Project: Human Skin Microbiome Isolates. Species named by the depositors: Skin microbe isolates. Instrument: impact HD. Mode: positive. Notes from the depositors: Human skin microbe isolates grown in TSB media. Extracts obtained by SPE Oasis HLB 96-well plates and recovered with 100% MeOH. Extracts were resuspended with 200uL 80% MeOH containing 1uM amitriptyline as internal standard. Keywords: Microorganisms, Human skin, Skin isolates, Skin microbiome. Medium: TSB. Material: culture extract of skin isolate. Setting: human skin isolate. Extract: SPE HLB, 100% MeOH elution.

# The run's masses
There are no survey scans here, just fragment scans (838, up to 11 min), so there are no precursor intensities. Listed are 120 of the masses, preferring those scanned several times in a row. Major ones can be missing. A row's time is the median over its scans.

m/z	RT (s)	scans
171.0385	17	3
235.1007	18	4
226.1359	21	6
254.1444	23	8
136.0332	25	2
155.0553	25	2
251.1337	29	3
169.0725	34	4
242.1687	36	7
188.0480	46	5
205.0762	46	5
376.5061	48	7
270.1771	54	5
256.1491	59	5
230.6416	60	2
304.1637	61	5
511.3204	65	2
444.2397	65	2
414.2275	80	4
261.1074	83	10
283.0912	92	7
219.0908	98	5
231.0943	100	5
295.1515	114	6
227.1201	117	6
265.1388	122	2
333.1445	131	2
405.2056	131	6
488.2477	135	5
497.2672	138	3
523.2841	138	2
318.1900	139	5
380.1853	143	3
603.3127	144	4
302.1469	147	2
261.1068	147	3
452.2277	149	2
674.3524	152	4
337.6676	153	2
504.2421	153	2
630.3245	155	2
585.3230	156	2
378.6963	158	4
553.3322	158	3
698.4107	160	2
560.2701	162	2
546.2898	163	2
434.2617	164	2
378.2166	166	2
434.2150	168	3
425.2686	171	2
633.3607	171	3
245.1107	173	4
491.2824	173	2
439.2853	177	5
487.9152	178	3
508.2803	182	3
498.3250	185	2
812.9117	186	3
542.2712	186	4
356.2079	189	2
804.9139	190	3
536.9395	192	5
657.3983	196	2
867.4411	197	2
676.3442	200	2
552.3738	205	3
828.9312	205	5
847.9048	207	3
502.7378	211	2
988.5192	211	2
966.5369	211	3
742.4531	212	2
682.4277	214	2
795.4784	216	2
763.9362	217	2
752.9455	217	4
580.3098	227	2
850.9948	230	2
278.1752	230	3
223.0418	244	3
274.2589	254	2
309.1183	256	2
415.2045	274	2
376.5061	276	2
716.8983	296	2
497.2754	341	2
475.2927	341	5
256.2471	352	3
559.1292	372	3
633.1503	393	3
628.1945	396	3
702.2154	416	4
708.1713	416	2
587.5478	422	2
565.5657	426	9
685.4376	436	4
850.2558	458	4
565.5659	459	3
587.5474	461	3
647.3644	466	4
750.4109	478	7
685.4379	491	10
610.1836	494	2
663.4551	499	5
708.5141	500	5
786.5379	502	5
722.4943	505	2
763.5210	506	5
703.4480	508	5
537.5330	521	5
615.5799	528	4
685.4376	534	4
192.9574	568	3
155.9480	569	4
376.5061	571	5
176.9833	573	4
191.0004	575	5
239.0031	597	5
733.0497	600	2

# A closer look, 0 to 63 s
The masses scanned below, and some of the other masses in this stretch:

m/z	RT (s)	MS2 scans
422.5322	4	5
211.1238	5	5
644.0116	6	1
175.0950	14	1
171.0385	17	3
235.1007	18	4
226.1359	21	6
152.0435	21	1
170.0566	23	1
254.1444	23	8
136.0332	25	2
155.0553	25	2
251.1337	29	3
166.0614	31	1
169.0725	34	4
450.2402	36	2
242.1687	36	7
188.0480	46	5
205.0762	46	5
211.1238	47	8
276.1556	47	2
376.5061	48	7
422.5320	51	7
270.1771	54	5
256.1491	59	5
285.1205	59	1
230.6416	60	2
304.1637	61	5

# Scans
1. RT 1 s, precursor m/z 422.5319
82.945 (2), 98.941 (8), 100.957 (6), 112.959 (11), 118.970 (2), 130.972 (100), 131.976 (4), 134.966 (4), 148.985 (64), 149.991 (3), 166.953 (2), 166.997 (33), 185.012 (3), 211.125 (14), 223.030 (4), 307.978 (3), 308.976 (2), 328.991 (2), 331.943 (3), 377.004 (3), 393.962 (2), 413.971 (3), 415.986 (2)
Reads as inorganic or metal-containing ion. Confidence 0.80.

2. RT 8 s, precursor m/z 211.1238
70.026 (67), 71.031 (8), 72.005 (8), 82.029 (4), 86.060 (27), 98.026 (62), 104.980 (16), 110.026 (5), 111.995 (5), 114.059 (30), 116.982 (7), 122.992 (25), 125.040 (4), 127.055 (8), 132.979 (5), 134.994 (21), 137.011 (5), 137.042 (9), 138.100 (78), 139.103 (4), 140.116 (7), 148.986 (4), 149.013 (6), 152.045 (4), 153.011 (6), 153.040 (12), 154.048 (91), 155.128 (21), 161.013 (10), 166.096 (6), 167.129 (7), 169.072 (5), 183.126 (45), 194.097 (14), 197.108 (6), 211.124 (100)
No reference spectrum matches. No confident formula. Mass differences fit NH3 to 194.097.

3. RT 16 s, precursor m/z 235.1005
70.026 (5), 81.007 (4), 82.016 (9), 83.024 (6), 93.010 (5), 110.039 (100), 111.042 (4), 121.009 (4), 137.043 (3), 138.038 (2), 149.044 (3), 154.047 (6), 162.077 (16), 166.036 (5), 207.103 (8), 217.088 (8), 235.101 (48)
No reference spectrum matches. No confident formula.

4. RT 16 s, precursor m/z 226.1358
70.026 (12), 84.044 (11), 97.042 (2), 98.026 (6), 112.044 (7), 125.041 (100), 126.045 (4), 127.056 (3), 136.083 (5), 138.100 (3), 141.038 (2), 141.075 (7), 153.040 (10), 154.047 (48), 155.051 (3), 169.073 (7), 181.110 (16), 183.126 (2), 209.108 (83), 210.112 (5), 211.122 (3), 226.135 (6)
Likely formula C14H15N3 ([M+H]+, ion C14H16N3+). Some main peaks are unassigned, so the spectrum may be mixed.

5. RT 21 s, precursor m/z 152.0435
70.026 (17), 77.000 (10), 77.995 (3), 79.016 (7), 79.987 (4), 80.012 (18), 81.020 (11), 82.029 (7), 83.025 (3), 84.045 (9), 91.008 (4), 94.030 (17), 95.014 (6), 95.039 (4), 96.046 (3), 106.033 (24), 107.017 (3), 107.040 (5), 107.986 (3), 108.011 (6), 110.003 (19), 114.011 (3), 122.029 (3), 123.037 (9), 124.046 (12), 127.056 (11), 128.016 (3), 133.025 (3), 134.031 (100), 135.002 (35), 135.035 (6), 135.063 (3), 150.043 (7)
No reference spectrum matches. No confident formula. By mass alone: 84.045 C4H6NO+, 82.029 C4H4NO+.

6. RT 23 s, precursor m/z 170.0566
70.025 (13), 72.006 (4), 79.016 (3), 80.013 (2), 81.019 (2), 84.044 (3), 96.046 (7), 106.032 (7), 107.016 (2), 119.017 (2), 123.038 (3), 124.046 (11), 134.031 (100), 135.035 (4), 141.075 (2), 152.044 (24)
Tentative composition C6H8N3O3+. This ion alone may not settle the call. Some main peaks are unassigned, so the spectrum may be mixed.

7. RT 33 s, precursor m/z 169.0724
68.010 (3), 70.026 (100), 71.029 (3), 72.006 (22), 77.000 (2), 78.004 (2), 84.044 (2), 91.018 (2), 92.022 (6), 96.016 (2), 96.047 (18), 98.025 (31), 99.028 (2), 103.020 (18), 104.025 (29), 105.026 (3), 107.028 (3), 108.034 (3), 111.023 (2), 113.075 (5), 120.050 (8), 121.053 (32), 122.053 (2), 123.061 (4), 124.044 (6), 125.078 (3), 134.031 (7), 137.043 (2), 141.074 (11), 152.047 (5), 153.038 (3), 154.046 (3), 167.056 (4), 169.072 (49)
Tentative composition C6H9N4O2+. This ion alone may not settle the call.

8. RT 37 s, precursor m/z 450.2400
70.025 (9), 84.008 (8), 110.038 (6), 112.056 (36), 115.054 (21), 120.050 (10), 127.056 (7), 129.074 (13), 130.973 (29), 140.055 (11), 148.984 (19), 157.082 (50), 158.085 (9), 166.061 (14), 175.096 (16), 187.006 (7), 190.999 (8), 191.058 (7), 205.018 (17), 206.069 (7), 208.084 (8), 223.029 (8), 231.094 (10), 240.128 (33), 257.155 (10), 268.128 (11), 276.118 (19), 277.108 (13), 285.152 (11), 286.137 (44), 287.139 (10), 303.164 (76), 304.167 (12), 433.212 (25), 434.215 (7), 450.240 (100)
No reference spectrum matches. No confident formula. Mass differences fit NH3 to 433.212. By mass alone: 166.061 C7H8N3O2+, 115.054 C9H7+, 84.008 C3H2NO2+.

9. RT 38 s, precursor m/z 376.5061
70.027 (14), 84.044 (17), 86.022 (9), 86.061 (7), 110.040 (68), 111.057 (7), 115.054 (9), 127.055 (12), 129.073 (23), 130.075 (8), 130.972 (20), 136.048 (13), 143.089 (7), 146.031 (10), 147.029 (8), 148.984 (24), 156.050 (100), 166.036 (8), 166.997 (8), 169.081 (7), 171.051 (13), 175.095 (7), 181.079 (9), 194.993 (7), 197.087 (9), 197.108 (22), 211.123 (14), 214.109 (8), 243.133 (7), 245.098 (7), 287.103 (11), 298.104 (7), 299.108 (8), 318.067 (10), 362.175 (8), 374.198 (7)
Reads as inorganic or metal-containing ion. This scan alone may not settle the call. Confidence 0.65.

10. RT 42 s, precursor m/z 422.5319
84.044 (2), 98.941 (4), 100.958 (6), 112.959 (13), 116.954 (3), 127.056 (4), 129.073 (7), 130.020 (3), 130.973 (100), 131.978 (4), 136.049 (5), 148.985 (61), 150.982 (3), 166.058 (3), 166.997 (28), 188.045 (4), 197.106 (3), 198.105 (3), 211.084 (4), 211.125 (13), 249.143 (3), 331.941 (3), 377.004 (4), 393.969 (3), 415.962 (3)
Reads as inorganic or metal-containing ion. Confidence 0.80.

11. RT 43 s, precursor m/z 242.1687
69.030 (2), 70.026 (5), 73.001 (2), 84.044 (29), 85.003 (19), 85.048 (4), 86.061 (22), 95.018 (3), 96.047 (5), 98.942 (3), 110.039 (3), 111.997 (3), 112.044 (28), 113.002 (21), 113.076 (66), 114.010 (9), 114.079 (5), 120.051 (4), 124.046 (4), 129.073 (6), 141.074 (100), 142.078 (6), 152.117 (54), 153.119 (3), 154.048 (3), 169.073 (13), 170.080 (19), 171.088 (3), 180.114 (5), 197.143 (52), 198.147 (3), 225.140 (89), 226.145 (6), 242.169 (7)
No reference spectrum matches. No confident formula.

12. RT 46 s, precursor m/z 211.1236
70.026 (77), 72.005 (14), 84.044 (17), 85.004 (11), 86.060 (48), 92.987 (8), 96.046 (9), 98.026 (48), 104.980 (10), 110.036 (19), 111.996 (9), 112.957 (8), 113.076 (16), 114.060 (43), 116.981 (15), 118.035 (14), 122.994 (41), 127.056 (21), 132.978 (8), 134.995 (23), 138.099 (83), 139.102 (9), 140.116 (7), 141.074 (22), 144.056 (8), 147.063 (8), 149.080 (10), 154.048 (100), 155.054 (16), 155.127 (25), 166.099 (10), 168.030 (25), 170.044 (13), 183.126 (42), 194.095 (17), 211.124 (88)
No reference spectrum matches. No confident formula.

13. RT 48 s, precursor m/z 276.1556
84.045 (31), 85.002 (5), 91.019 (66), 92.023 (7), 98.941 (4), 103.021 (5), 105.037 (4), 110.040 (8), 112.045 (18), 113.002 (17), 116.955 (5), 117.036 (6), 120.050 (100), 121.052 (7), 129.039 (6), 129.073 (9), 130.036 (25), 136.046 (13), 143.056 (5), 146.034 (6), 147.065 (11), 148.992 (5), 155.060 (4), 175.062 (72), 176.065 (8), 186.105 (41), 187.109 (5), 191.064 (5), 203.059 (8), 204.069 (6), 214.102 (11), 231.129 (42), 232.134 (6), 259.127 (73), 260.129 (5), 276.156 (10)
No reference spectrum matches. No confident formula. Mass differences fit NH3 to 259.127. By mass alone: 84.045 C4H6NO+.

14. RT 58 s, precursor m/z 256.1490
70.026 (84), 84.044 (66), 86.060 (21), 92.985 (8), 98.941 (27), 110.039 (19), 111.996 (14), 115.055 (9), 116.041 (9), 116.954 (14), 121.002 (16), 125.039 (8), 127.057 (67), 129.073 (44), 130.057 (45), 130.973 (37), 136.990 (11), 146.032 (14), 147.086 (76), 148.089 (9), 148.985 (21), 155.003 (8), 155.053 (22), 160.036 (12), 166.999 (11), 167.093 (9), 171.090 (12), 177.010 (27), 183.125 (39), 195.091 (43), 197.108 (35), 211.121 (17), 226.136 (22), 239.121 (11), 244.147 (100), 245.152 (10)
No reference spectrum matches. No confident formula. Mass differences fit NH3 to 239.121. By mass alone: 86.060 C4H8NO+, 84.044 C4H6NO+.

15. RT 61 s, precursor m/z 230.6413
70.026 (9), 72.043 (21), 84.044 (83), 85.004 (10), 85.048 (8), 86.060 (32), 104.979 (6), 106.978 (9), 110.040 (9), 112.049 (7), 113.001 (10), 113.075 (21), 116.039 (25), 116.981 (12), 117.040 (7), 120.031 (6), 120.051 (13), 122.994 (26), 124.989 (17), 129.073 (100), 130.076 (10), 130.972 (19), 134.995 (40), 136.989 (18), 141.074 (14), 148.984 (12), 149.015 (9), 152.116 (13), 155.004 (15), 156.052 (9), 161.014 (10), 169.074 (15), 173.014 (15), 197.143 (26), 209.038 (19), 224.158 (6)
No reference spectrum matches. No confident formula.

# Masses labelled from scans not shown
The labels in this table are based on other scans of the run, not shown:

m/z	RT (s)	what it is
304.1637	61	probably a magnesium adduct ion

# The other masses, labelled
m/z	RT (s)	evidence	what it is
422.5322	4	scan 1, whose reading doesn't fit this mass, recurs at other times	no label (perhaps background, or a peak's tail)
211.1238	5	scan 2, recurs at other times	no label (perhaps background, or a peak's tail)
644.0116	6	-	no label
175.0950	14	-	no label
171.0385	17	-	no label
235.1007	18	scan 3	no label
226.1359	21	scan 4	probably C14H15N3 [M+H]+ (the spectrum may be mixed)
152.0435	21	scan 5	no label
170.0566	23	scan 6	tentatively C6H8N3O3+ (the spectrum may be mixed)
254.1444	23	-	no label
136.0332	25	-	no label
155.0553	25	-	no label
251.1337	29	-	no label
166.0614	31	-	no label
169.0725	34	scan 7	tentatively C6H9N4O2+
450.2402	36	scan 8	no label
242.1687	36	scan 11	no label
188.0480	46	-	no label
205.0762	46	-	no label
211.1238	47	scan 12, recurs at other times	no label (perhaps background, or a peak's tail)
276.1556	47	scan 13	no label
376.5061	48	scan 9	probably an inorganic or metal-containing ion
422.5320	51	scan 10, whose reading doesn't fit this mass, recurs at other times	no label (perhaps background, or a peak's tail)
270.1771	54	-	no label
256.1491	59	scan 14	no label
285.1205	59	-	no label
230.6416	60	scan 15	no label